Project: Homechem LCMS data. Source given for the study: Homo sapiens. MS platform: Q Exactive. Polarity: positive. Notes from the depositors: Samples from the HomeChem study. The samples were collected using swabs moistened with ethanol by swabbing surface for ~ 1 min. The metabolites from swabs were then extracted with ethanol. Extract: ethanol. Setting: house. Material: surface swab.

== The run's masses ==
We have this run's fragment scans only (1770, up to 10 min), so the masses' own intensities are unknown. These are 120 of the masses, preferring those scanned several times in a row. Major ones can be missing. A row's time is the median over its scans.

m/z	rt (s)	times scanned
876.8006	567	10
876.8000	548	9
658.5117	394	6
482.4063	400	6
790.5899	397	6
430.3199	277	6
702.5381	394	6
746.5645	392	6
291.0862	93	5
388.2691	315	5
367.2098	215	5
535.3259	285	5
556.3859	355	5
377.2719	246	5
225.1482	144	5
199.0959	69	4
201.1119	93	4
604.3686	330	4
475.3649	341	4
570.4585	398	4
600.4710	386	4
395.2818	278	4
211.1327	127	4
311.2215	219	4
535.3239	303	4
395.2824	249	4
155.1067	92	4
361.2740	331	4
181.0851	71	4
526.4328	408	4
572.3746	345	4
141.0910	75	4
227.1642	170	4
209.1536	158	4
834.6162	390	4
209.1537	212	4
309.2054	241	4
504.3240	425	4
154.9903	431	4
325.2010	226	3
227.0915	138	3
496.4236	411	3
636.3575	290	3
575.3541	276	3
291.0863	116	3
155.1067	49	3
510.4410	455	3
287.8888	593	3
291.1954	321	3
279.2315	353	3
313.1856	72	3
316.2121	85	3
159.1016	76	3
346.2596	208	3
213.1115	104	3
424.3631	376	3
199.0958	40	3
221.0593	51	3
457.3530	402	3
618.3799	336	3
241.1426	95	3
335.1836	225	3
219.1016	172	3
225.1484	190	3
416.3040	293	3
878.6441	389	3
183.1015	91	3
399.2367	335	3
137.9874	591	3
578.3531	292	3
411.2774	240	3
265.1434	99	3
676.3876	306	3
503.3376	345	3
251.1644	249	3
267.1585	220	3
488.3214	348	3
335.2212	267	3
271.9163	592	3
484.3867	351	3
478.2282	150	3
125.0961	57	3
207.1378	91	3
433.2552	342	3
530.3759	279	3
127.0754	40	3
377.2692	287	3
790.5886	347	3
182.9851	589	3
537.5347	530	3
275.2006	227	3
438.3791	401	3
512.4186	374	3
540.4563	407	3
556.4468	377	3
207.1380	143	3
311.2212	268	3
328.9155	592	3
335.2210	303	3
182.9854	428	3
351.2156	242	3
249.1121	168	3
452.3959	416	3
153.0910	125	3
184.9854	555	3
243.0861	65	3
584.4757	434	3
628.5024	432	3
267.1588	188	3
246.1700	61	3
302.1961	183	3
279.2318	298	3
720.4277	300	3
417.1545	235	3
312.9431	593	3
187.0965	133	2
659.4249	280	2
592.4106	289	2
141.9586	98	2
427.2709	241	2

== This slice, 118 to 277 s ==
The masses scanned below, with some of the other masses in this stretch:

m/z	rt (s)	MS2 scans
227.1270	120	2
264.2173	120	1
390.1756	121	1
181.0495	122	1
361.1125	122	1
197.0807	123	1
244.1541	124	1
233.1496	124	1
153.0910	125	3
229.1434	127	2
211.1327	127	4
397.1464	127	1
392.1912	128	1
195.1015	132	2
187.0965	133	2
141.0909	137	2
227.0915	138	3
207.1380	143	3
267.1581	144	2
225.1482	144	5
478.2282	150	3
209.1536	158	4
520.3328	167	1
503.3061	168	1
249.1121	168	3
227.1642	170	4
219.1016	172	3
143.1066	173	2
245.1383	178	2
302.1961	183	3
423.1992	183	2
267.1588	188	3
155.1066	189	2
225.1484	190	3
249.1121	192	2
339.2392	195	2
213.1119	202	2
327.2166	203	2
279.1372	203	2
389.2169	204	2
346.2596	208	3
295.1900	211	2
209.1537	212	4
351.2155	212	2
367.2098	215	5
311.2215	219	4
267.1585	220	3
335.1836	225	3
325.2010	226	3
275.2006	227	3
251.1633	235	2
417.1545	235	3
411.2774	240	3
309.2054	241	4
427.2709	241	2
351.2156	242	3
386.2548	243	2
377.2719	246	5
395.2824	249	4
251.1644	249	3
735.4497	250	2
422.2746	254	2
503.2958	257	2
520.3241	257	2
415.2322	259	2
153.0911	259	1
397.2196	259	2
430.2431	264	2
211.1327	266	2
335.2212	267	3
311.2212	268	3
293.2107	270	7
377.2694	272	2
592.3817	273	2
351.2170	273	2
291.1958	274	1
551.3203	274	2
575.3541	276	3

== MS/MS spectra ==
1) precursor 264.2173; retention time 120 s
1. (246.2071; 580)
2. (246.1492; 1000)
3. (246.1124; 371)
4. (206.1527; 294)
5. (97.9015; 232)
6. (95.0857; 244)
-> Precursor loses H2O to 246.2071.

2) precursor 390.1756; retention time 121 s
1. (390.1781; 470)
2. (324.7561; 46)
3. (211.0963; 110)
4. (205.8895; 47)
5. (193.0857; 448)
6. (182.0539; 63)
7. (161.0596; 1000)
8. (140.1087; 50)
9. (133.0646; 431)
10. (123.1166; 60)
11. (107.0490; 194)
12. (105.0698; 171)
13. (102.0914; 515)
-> Composition C17H28NO9+; not identified further. Estimated probability 1.00.
Peak formulas, by exact mass:
- 105.0698 = C8H9+
- 107.0490 = C7H7O+
- 123.1166 = C9H15+
- 133.0646 = C9H9O+
- 161.0596 = C10H9O2+
- 193.0857 = C11H13O3+
- 211.0963 = C11H15O4+
- 390.1781 = C17H28NO9+ (precursor)

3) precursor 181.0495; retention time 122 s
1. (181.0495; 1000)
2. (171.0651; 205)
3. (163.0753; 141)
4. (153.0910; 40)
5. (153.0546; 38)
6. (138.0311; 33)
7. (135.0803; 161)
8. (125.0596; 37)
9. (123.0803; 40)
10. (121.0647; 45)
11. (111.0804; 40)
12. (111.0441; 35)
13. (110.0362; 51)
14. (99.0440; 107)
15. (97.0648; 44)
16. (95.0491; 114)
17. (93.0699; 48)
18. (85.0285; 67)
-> Composition C9H9O4+; not identified further.

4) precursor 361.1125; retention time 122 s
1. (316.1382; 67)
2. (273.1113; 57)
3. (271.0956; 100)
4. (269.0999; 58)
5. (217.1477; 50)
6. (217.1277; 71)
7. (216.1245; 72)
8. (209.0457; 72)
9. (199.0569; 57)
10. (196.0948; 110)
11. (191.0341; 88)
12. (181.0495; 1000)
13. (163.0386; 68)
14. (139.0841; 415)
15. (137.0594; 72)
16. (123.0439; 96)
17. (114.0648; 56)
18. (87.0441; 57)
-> Likely formula C15H20O10 ([M+H]+, ion C15H21O10+). Estimated probability 0.80.
Peak formulas, by exact mass:
- 87.0441 = C4H7O2+
- 123.0439 = C7H7O2+
- 137.0594 = C8H9O2+
- 163.0386 = C9H7O3+
- 181.0495 = C9H9O4+
- 191.0341 = C10H7O4+

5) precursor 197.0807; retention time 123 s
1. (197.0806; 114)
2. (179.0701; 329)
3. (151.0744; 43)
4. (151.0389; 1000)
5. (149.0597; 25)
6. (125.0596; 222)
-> [M+H]+ of C10H12O4; best candidate, uncertain: beta-Hydroxypropiovanillone, COc1cc(C(=O)CCO)ccc1O. Estimated probability 0.59.
Chance of each structure for C10H12O4 [M+H]+:
- beta-Hydroxypropiovanillone, COc1cc(C(=O)CCO)ccc1O 0.59
- 3-hydroxy-1-(3-hydroxy-4-methoxyphenyl)propan-1-one, COc1ccc(C(=O)CCO)cc1O 0.03
- other 0.38
Peak formulas, by exact mass:
- 125.0596 = C7H9O2+ (C3H4O2 lost)
- 151.0389 = C8H7O3+ (C2H6O lost)
- 151.0744 = C9H11O2+ (CH2O2 lost)
- 179.0701 = C10H11O3+ (H2O lost)
- 197.0806 = C10H13O4+ (precursor)

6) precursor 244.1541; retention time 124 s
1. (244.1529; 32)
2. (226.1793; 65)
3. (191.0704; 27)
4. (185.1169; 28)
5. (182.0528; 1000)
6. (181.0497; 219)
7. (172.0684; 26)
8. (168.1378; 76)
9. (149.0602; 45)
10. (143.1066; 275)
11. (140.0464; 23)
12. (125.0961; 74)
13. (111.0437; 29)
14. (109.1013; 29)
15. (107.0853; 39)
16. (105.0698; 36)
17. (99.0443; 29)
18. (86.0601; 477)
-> Ion formula probably C12H22NO4+. Another ion of the same compound would help confirm this. Much of the strong signal is not assigned to this ion.

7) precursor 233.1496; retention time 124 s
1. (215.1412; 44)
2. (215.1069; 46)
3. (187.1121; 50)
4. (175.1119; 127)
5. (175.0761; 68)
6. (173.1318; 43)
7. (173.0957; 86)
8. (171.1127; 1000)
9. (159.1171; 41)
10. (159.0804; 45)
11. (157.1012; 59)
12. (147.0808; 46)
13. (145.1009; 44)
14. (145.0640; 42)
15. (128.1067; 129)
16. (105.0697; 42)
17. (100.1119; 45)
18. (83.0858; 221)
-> [M+H]+ of C10H20N2O4; best candidate, uncertain: 2-hydroxyethyl N-(6-formamidohexyl)carbamate, O=CNCCCCCCNC(=O)OCCO. Estimated probability 0.52. Likely class: Carboxylic acids and derivatives.
Chance of each structure for C10H20N2O4 [M+H]+:
- 2-hydroxyethyl N-(6-formamidohexyl)carbamate, O=CNCCCCCCNC(=O)OCCO 0.52
- other 0.48
Peak formulas, by exact mass:
- 83.0858 = C6H11+
- 100.1119 = C6H14N+
- 105.0697 = C8H9+
- 128.1067 = C7H14NO+
- 171.1127 = C8H15N2O2+ (C2H6O2 lost)

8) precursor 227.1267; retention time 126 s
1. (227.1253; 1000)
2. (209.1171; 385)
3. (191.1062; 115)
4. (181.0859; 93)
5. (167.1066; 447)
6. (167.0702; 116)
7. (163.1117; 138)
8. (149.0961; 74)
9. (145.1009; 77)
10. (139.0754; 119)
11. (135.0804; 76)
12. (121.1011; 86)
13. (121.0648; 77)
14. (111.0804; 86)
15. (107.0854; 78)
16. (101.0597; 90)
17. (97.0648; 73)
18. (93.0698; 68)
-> Precursor loses H2O to 209.1171, 2 H2O to 191.1062, C2H4O2 to 167.1066, CH2O2 + H2O to 163.1117. Low-mass fragments fit 163.1117 C11H15O+, 149.0961 C10H13O+, 135.0804 C9H11O+, 121.1011 C9H13+, 121.0648 C8H9O+, 111.0804 C7H11O+, 107.0854 C8H11+, 101.0597 C5H9O2+, 97.0648 C6H9O+, 93.0698 C7H9+.

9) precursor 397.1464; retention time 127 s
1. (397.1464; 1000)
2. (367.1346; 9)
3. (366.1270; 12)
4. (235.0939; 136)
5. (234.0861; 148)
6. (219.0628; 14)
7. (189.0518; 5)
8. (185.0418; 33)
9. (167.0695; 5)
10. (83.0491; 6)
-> Tentatively Dihydrosyringin, COc1cc(CCCO)cc(OC)c1OC1OC(CO)C(O)C(O)C1O or a related isomer (C17H26O9, [M+Na]+). Estimated probability 0.54.
Peak formulas, by exact mass:
- 185.0418 = C6H10NaO5+
- 219.0628 = C10H12NaO4+
- 234.0861 = C11H15NaO4+•
- 235.0939 = C11H16NaO4+
- 397.1464 = C17H26NaO9+ (precursor)

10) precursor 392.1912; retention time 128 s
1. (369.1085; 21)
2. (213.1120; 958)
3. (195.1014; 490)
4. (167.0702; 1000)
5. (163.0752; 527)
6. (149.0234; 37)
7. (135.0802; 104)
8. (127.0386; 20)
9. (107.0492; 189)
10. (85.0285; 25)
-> Appears at about the same time as scan 9, and the two masses fit one molecule, C17H26O9, as [M+Na]+ there and [M+NH4]+ here. Tentatively Dihydrosyringin, COc1cc(CCCO)cc(OC)c1OC1OC(CO)C(O)C(O)C1O or a related isomer (C17H26O9, [M+NH4]+). Estimated probability 0.60.
Peak formulas, by exact mass:
- 107.0492 = C7H7O+
- 135.0802 = C9H11O+
- 163.0752 = C10H11O2+
- 167.0702 = C9H11O3+
- 195.1014 = C11H15O3+
- 213.1120 = C11H17O4+

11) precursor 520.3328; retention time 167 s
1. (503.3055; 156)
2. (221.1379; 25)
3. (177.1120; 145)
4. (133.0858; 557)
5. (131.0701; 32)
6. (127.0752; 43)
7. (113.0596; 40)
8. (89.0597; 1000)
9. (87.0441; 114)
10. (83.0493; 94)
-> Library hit: undecaethylene glycol; C22H46O12; [M+NH4]+; OCCOCCOCCOCCOCCOCCOCCOCCOCCOCCOCCO. Regioisomers cannot be ruled out by MS2.
Peak formulas, by exact mass:
- 87.0441 = C4H7O2+
- 89.0597 = C4H9O2+
- 131.0701 = C6H11O3+
- 133.0858 = C6H13O3+
- 177.1120 = C8H17O4+
- 221.1379 = C10H21O5+
- 503.3055 = C22H47O12+ (NH3 lost)

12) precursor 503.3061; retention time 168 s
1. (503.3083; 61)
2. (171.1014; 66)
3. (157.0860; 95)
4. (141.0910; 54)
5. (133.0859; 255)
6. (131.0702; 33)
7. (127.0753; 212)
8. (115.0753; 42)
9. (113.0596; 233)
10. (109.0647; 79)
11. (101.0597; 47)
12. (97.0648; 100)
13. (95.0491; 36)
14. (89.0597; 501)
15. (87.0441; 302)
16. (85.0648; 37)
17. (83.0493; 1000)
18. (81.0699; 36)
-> Elutes with scan 11, and together they fit one molecule, C22H46O12, as [M+NH4]+ there and [M+H]+ here. That would make the ion C22H47O12+.
Peak formulas, by exact mass:
- 83.0493 = C5H7O+
- 87.0441 = C4H7O2+
- 89.0597 = C4H9O2+
- 97.0648 = C6H9O+
- 101.0597 = C5H9O2+
- 109.0647 = C7H9O+
- 113.0596 = C6H9O2+
- 115.0753 = C6H11O2+
- 127.0753 = C7H11O2+
- 133.0859 = C6H13O3+
- 141.0910 = C8H13O2+
- 157.0860 = C8H13O3+
- 171.1014 = C9H15O3+
- 503.3083 = C22H47O12+ (precursor)

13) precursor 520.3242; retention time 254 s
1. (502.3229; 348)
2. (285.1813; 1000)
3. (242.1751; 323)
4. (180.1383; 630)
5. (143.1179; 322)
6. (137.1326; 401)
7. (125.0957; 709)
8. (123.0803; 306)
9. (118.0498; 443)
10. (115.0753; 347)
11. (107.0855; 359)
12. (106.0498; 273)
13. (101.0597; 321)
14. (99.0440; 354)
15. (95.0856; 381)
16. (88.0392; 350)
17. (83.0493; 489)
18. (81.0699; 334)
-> Candidate ion formulas, none certain: C27H47NNaO7+ 0.09. Low-mass fragments fit 143.1179 C7H15N2O+, 137.1326 C10H17+, 125.0957 C8H13O+, 123.0803 C8H11O+, 118.0498 C4H8NO3+, 115.0753 C6H11O2+, 107.0855 C8H11+, 106.0498 C3H8NO3+, 101.0597 C5H9O2+, 99.0440 C5H7O2+, 95.0856 C7H11+, 88.0392 C3H6NO2+, 83.0493 C5H7O+, 81.0699 C6H9+.

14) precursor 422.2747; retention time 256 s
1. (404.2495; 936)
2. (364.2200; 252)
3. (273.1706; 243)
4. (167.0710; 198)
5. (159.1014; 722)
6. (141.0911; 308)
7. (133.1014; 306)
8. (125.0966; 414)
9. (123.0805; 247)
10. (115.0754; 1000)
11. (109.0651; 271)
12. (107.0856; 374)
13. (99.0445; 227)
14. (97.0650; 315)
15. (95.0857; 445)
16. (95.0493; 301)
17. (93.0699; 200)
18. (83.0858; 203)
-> Likely formula C20H36O8 ([M+NH4]+, ion C20H40NO8+). This scan alone may not settle the call. Estimated probability 0.72.
Peak formulas, by exact mass:
- 83.0858 = C6H11+
- 93.0699 = C7H9+
- 95.0493 = C6H7O+
- 95.0857 = C7H11+
- 97.0650 = C6H9O+
- 99.0445 = C5H7O2+
- 107.0856 = C8H11+
- 109.0651 = C7H9O+
- 115.0754 = C6H11O2+
- 123.0805 = C8H11O+
- 125.0966 = C8H13O+
- 133.1014 = C10H13+
- 141.0911 = C8H13O2+
- 159.1014 = C8H15O3+
- 167.0710 = C9H11O3+
- 273.1706 = C14H25O5+

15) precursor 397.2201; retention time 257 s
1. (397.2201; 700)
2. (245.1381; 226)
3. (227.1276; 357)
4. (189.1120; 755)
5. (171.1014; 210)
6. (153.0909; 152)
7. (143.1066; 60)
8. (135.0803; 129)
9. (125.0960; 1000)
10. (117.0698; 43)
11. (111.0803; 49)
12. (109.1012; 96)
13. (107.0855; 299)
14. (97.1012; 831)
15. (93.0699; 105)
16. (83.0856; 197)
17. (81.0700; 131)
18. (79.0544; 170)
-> Ion formula probably C21H33O7+. Another ion of the same compound would help confirm this. Estimated probability 0.78.
Peak formulas, by exact mass:
- 79.0544 = C6H7+
- 81.0700 = C6H9+
- 83.0856 = C6H11+
- 93.0699 = C7H9+
- 97.1012 = C7H13+
- 107.0855 = C8H11+
- 109.1012 = C8H13+
- 111.0803 = C7H11O+
- 117.0698 = C9H9+
- 125.0960 = C8H13O+
- 135.0803 = C9H11O+
- 143.1066 = C8H15O2+
- 153.0909 = C9H13O2+
- 171.1014 = C9H15O3+
- 189.1120 = C9H17O4+
- 227.1276 = C12H19O4+
- 245.1381 = C12H21O5+
- 397.2201 = C21H33O7+ (precursor)

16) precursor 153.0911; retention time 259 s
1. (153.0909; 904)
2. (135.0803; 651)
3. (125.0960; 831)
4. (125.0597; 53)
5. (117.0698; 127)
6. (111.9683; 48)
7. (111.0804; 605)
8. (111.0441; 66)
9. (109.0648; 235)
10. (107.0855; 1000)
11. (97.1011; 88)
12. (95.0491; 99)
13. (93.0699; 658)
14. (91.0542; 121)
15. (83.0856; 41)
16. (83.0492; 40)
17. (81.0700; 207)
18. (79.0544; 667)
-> Composition C9H13O2+; not identified further. Estimated probability 1.00.
Peak formulas, by exact mass:
- 79.0544 = C6H7+ (C3H6O2 lost)
- 81.0700 = C6H9+ (C3H4O2 lost)
- 83.0492 = C5H7O+ (C4H6O lost)
- 83.0856 = C6H11+ (C3H2O2 lost)
- 91.0542 = C7H7+ (C2H6O2 lost)
- 93.0699 = C7H9+ (C2H4O2 lost)
- 95.0491 = C6H7O+ (C3H6O lost)
- 97.1011 = C7H13+ (C2O2 lost)
- 107.0855 = C8H11+ (CH2O2 lost)
- 109.0648 = C7H9O+ (C2H4O lost)
- 111.0441 = C6H7O2+ (C3H6 lost)
- 111.0804 = C7H11O+ (C2H2O lost)
- 117.0698 = C9H9+ (2 H2O lost)
- 125.0597 = C7H9O2+ (C2H4 lost)
- 125.0960 = C8H13O+ (CO lost)
- 135.0803 = C9H11O+ (H2O lost)
- 153.0909 = C9H13O2+ (precursor)

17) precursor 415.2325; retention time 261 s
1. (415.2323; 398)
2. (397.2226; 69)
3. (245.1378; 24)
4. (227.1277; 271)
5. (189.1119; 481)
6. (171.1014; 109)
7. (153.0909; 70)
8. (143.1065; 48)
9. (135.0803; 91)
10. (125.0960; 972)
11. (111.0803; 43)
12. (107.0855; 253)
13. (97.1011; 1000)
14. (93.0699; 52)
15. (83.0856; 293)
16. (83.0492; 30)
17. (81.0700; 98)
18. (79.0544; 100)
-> Composition C21H35O8+; not identified further. Estimated probability 0.94.
Peak formulas, by exact mass:
- 79.0544 = C6H7+
- 81.0700 = C6H9+
- 83.0856 = C6H11+
- 93.0699 = C7H9+
- 97.1011 = C7H13+
- 107.0855 = C8H11+
- 111.0803 = C7H11O+
- 125.0960 = C8H13O+
- 135.0803 = C9H11O+
- 143.1065 = C8H15O2+
- 153.0909 = C9H13O2+
- 171.1014 = C9H15O3+
- 189.1119 = C9H17O4+
- 227.1277 = C12H19O4+
- 397.2226 = C21H33O7+ (H2O lost)
- 415.2323 = C21H35O8+ (precursor)

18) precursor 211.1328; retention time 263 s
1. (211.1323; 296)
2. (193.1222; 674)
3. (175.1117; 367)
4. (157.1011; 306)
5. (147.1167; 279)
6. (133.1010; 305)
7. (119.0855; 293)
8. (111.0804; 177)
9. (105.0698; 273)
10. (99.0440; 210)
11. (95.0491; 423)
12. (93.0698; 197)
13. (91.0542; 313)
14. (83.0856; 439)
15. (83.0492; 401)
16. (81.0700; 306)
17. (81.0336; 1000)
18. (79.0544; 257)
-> Level 3: related to the [M+H-H2O]+ ion of Brassylic acid, O=C(O)CCCCCCCCCCCC(=O)O, with -CH4 (-16.0313 Da). 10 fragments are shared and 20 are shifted. Ion formula C12H19O3+. The formula is firmer than the structure.
Peak formulas, by exact mass:
- 79.0544 = C6H7+
- 81.0336 = C5H5O+
- 81.0700 = C6H9+
- 83.0492 = C5H7O+
- 83.0856 = C6H11+
- 91.0542 = C7H7+
- 93.0698 = C7H9+
- 95.0491 = C6H7O+
- 99.0440 = C5H7O2+
- 105.0698 = C8H9+
- 111.0804 = C7H11O+
- 119.0855 = C9H11+ (C3H8O3 lost)
- 133.1010 = C10H13+ (C2H6O3 lost)
- 147.1167 = C11H15+ (CH2O2 + H2O lost)
- 157.1011 = C12H13+ (3 H2O lost)
- 175.1117 = C12H15O+ (2 H2O lost)
- 193.1222 = C12H17O2+ (H2O lost)
- 211.1323 = C12H19O3+ (precursor)

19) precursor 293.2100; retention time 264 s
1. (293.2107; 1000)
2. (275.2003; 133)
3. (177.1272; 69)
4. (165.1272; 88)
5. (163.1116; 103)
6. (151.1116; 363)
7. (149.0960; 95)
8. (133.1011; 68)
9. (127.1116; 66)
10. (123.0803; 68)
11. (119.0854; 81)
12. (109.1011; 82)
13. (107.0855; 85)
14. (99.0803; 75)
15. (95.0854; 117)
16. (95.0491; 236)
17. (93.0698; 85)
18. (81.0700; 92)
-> Composition C18H29O3+; not identified further. Estimated probability 1.00.
Peak formulas, by exact mass:
- 81.0700 = C6H9+
- 93.0698 = C7H9+
- 95.0491 = C6H7O+
- 95.0854 = C7H11+
- 99.0803 = C6H11O+
- 107.0855 = C8H11+
- 109.1011 = C8H13+
- 119.0854 = C9H11+
- 123.0803 = C8H11O+
- 127.1116 = C8H15O+
- 133.1011 = C10H13+
- 149.0960 = C10H13O+
- 151.1116 = C10H15O+
- 163.1116 = C11H15O+
- 165.1272 = C11H17O+
- 177.1272 = C12H17O+
- 275.2003 = C18H27O2+ (H2O lost)
- 293.2107 = C18H29O3+ (precursor)

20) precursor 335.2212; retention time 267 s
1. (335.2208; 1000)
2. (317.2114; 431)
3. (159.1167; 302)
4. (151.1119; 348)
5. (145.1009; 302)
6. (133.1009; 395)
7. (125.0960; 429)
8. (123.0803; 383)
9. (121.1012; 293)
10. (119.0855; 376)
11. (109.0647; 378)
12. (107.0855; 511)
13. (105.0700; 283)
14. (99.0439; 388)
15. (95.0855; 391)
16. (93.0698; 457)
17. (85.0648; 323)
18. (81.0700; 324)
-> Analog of 7-ethenyl-1,4a,7-trimethyl-6-oxo-2,3,4,8,8a,9,10,10a-octahydrophenanthrene-1-carboxylic acid (C=CC1(C)CC2=C(CC1=O)C1(C)CCCC(C)(C(=O)O)C1CC2); mass difference +18.0106, +H2O. (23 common, 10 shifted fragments) That gives C20H31O4+. Treat the relationship as a lead only.
Peak formulas, by exact mass:
- 81.0700 = C6H9+
- 93.0698 = C7H9+
- 95.0855 = C7H11+
- 105.0700 = C8H9+
- 107.0855 = C8H11+
- 109.0647 = C7H9O+
- 119.0855 = C9H11+
- 121.1012 = C9H13+
- 123.0803 = C8H11O+
- 125.0960 = C8H13O+
- 133.1009 = C10H13+
- 145.1009 = C11H13+
- 151.1119 = C10H15O+
- 159.1167 = C12H15+
- 317.2114 = C20H29O3+ (H2O lost)
- 335.2208 = C20H31O4+ (precursor)

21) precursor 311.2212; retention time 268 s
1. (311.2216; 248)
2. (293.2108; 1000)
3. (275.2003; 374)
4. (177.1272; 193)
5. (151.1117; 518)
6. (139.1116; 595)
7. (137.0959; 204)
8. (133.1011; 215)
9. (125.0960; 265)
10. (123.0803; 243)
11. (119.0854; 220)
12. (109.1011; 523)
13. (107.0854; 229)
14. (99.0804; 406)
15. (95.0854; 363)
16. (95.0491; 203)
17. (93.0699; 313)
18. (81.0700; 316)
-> Composition C18H31O4+; not identified further. Estimated probability 1.00.
Peak formulas, by exact mass:
- 81.0700 = C6H9+
- 93.0699 = C7H9+
- 95.0491 = C6H7O+
- 95.0854 = C7H11+
- 99.0804 = C6H11O+
- 107.0854 = C8H11+
- 109.1011 = C8H13+
- 119.0854 = C9H11+
- 123.0803 = C8H11O+
- 125.0960 = C8H13O+
- 133.1011 = C10H13+
- 137.0959 = C9H13O+
- 139.1116 = C9H15O+
- 151.1117 = C10H15O+
- 177.1272 = C12H17O+
- 275.2003 = C18H27O2+ (2 H2O lost)
- 293.2108 = C18H29O3+ (H2O lost)
- 311.2216 = C18H31O4+ (precursor)

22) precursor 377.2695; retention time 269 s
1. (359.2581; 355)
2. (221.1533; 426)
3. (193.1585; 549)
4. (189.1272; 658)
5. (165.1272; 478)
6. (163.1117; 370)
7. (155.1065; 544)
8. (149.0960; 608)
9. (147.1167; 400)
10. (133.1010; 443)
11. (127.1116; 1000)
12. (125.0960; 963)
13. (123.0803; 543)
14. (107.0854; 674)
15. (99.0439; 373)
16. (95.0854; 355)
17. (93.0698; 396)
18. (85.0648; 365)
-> The ion is best explained as C23H37O4+.
Peak formulas, by exact mass:
- 85.0648 = C5H9O+
- 93.0698 = C7H9+
- 95.0854 = C7H11+
- 99.0439 = C5H7O2+
- 107.0854 = C8H11+
- 123.0803 = C8H11O+
- 125.0960 = C8H13O+
- 127.1116 = C8H15O+
- 133.1010 = C10H13+
- 147.1167 = C11H15+
- 149.0960 = C10H13O+
- 155.1065 = C9H15O2+
- 163.1117 = C11H15O+
- 165.1272 = C11H17O+
- 189.1272 = C13H17O+
- 193.1585 = C13H21O+
- 221.1533 = C14H21O2+
- 359.2581 = C23H35O3+ (H2O lost)

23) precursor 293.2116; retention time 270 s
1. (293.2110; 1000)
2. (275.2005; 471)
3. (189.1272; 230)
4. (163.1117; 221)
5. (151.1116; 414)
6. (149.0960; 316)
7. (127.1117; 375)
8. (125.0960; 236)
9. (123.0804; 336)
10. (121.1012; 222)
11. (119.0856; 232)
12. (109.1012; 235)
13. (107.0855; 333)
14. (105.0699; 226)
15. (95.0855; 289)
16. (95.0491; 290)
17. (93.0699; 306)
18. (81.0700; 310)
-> Composition C18H29O3+; not identified further. Estimated probability 1.00.
Peak formulas, by exact mass:
- 81.0700 = C6H9+
- 93.0699 = C7H9+
- 95.0491 = C6H7O+
- 95.0855 = C7H11+
- 105.0699 = C8H9+
- 107.0855 = C8H11+
- 109.1012 = C8H13+
- 119.0856 = C9H11+
- 121.1012 = C9H13+
- 123.0804 = C8H11O+
- 125.0960 = C8H13O+
- 127.1117 = C8H15O+
- 149.0960 = C10H13O+
- 151.1116 = C10H15O+
- 163.1117 = C11H15O+
- 189.1272 = C13H17O+
- 275.2005 = C18H27O2+ (H2O lost)
- 293.2110 = C18H29O3+ (precursor)

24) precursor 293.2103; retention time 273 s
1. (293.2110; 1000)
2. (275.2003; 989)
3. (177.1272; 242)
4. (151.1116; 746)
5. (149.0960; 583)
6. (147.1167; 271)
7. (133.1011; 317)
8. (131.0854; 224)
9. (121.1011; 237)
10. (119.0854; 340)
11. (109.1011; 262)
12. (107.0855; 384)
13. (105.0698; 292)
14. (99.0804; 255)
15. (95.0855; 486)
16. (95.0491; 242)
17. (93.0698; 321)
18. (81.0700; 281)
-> Composition C18H29O3+; not identified further. Estimated probability 1.00. Likely class: Fatty Acyls.
Peak formulas, by exact mass:
- 81.0700 = C6H9+
- 93.0698 = C7H9+
- 95.0491 = C6H7O+
- 95.0855 = C7H11+
- 99.0804 = C6H11O+
- 105.0698 = C8H9+
- 107.0855 = C8H11+
- 109.1011 = C8H13+
- 119.0854 = C9H11+
- 121.1011 = C9H13+
- 131.0854 = C10H11+
- 133.1011 = C10H13+
- 147.1167 = C11H15+
- 149.0960 = C10H13O+
- 151.1116 = C10H15O+
- 177.1272 = C12H17O+
- 275.2003 = C18H27O2+ (H2O lost)
- 293.2110 = C18H29O3+ (precursor)

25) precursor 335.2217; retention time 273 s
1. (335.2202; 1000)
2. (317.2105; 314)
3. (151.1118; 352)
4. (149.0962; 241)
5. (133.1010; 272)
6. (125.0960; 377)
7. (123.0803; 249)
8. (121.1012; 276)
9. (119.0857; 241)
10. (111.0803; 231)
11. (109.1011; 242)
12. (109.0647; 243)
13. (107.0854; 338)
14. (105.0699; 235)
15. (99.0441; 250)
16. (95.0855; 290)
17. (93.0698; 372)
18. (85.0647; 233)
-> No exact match. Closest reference: FA 18:2;O3 ([M+H-2H2O]+ 293.2111), shifted by +42.0106 (+C2H2O). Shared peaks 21, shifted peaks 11. That gives C20H31O4+. Treat the relationship as a lead only.
Peak formulas, by exact mass:
- 93.0698 = C7H9+
- 95.0855 = C7H11+
- 105.0699 = C8H9+
- 107.0854 = C8H11+
- 109.0647 = C7H9O+
- 109.1011 = C8H13+
- 111.0803 = C7H11O+
- 119.0857 = C9H11+
- 121.1012 = C9H13+
- 123.0803 = C8H11O+
- 125.0960 = C8H13O+
- 133.1010 = C10H13+
- 149.0962 = C10H13O+
- 151.1118 = C10H15O+
- 317.2105 = C20H29O3+ (H2O lost)
- 335.2202 = C20H31O4+ (precursor)

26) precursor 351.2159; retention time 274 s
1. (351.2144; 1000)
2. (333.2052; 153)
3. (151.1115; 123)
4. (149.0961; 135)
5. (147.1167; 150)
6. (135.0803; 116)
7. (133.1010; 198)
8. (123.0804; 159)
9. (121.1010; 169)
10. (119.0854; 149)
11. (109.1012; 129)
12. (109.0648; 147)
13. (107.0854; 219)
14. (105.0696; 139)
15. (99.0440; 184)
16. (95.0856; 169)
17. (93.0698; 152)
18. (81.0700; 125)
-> Composition C20H31O5+; not identified further. Estimated probability 0.95.
Peak formulas, by exact mass:
- 81.0700 = C6H9+
- 93.0698 = C7H9+
- 95.0856 = C7H11+
- 99.0440 = C5H7O2+
- 105.0696 = C8H9+
- 107.0854 = C8H11+
- 109.0648 = C7H9O+
- 109.1012 = C8H13+
- 119.0854 = C9H11+
- 121.1010 = C9H13+
- 123.0804 = C8H11O+
- 133.1010 = C10H13+
- 135.0803 = C9H11O+
- 147.1167 = C11H15+
- 149.0961 = C10H13O+
- 151.1115 = C10H15O+
- 333.2052 = C20H29O4+ (H2O lost)
- 351.2144 = C20H31O5+ (precursor)

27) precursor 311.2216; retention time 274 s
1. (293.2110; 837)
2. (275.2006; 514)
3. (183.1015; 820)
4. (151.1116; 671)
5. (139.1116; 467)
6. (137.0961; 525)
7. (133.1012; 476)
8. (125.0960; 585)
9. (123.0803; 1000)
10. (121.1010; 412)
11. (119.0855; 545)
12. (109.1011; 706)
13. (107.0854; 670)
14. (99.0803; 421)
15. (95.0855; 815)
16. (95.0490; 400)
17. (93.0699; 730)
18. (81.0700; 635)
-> Composition C18H31O4+; not identified further. Estimated probability 1.00.
Chance of each structure for C18H30O4 [M+H]+:
- Sterebin A, CC(=O)C=CC1C(C)(O)C(O)C(O)C2C(C)(C)CCCC21C 0.17
- other 0.83
Peak formulas, by exact mass:
- 81.0700 = C6H9+
- 93.0699 = C7H9+
- 95.0490 = C6H7O+
- 95.0855 = C7H11+
- 99.0803 = C6H11O+
- 107.0854 = C8H11+
- 109.1011 = C8H13+
- 119.0855 = C9H11+
- 121.1010 = C9H13+
- 123.0803 = C8H11O+
- 125.0960 = C8H13O+
- 133.1012 = C10H13+
- 137.0961 = C9H13O+
- 139.1116 = C9H15O+
- 151.1116 = C10H15O+
- 183.1015 = C10H15O3+
- 275.2006 = C18H27O2+ (2 H2O lost)
- 293.2110 = C18H29O3+ (H2O lost)

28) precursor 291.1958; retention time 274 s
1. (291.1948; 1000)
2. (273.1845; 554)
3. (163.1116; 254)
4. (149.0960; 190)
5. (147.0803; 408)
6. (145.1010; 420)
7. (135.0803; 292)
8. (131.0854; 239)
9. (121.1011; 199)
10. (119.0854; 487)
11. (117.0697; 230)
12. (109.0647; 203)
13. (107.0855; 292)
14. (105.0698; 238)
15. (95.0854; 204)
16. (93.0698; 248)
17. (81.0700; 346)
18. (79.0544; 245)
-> Composition C18H27O3+; not identified further. Estimated probability 1.00.
Peak formulas, by exact mass:
- 79.0544 = C6H7+
- 81.0700 = C6H9+
- 93.0698 = C7H9+
- 95.0854 = C7H11+
- 105.0698 = C8H9+
- 107.0855 = C8H11+
- 109.0647 = C7H9O+
- 117.0697 = C9H9+
- 119.0854 = C9H11+
- 121.1011 = C9H13+
- 131.0854 = C10H11+
- 135.0803 = C9H11O+
- 145.1010 = C11H13+
- 147.0803 = C10H11O+
- 149.0960 = C10H13O+
- 163.1116 = C11H15O+
- 273.1845 = C18H25O2+ (H2O lost)
- 291.1948 = C18H27O3+ (precursor)

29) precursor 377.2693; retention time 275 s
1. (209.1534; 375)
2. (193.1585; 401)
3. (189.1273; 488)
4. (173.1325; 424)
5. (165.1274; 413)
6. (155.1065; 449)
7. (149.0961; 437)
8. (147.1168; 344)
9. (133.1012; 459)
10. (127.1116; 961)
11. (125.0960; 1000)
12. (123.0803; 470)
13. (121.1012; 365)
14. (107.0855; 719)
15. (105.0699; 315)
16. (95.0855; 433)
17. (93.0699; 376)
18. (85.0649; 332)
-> Formula only (level 4): ion C23H37O4+; adduct uncertain.
Peak formulas, by exact mass:
- 85.0649 = C5H9O+
- 93.0699 = C7H9+
- 95.0855 = C7H11+
- 105.0699 = C8H9+
- 107.0855 = C8H11+
- 121.1012 = C9H13+
- 123.0803 = C8H11O+
- 125.0960 = C8H13O+
- 127.1116 = C8H15O+
- 133.1012 = C10H13+
- 147.1168 = C11H15+
- 149.0961 = C10H13O+
- 155.1065 = C9H15O2+
- 165.1274 = C11H17O+
- 173.1325 = C13H17+
- 189.1273 = C13H17O+
- 193.1585 = C13H21O+
- 209.1534 = C13H21O2+

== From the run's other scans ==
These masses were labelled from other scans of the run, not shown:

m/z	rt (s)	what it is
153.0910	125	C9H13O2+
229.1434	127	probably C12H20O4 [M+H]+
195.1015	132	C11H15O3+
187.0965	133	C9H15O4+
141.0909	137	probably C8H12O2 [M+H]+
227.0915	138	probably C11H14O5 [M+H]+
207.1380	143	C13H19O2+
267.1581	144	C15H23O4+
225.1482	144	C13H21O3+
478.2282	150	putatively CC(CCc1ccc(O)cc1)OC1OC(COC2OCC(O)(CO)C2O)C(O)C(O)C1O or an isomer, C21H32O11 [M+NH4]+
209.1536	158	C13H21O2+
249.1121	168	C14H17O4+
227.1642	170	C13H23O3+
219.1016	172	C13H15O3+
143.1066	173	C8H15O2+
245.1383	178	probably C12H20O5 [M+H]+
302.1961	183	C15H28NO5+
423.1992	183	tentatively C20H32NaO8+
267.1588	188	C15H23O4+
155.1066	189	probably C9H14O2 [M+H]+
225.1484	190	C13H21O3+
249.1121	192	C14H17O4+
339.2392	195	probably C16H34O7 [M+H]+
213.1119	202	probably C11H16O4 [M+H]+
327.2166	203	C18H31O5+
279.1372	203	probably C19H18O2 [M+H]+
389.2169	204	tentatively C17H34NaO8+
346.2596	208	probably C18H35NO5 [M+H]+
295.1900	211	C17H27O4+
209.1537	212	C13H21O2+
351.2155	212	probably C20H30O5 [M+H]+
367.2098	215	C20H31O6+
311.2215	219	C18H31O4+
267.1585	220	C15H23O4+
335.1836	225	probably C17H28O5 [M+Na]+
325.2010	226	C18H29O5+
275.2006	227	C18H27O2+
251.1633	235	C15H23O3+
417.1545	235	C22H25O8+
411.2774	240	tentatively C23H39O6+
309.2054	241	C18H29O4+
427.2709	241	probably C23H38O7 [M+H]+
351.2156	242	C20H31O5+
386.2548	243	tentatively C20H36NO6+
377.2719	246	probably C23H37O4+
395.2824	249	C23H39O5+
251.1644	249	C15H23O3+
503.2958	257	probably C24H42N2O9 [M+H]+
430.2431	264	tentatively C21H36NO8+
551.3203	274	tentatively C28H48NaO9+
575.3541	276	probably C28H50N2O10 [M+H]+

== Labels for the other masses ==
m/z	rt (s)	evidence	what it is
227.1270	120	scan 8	unknown
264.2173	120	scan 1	unknown
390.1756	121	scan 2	C17H28NO9+
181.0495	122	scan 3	probably C9H9O4+
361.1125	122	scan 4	probably C15H20O10 [M+H]+
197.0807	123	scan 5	tentatively beta-Hydroxypropiovanillone, C10H12O4 [M+H]+
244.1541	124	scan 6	tentatively C12H22NO4+ (the spectrum may be mixed)
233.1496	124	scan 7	tentatively 2-hydroxyethyl N-(6-formamidohexyl)carbamate, C10H20N2O4 [M+H]+
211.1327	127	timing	probably [M+H-H2O]+ of the molecule that gives 229.1434 (C12H20O4)
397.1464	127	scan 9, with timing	probably [M+Na]+ of the molecule that gives 392.1912 (tentatively Dihydrosyringin or an isomer)
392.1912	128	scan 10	tentatively Dihydrosyringin or an isomer, C17H26O9 [M+NH4]+
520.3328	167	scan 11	putatively undecaethylene glycol, C22H46O12 [M+NH4]+, usually a lab contaminant
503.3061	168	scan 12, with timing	probably [M+H]+ of the molecule that gives 520.3328 (putatively undecaethylene glycol), usually a lab contaminant
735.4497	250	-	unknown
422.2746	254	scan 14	probably C20H36O8 [M+NH4]+
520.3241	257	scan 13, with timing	probably [M+NH4]+ of the molecule that gives 503.2958 (C24H42N2O9)
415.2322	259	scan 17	C21H35O8+
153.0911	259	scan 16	C9H13O2+
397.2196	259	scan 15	tentatively C21H33O7+
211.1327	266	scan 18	C12H19O3+
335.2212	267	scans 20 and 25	C20H31O4+
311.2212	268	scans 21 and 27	C18H31O4+
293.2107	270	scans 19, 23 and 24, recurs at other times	C18H29O3+ (perhaps background, or a peak's tail)
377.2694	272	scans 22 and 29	C23H37O4+
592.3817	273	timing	probably [M+NH4]+ of the molecule that gives 575.3541 (C28H50N2O10)
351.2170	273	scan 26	C20H31O5+
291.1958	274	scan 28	C18H27O3+

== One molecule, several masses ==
- At 127 s, 2 masses probably come from one molecule, C12H20O4: 229.1434 [M+H]+ and 211.1327 [M+H-H2O]+.
- At 128 s, 2 masses probably come from one molecule, tentatively Dihydrosyringin or an isomer (C17H26O9): 392.1912 [M+NH4]+ and 397.1464 [M+Na]+.
- At 167 s, 2 masses probably come from one molecule, putatively undecaethylene glycol (C22H46O12), usually a lab contaminant: 520.3328 [M+NH4]+ and 503.3061 [M+H]+.
- At 257 s, 2 masses probably come from one molecule, C24H42N2O9: 503.2958 [M+H]+ and 520.3241 [M+NH4]+.
- At 276 s, 2 masses probably come from one molecule, C28H50N2O10: 575.3541 [M+H]+ and 592.3817 [M+NH4]+.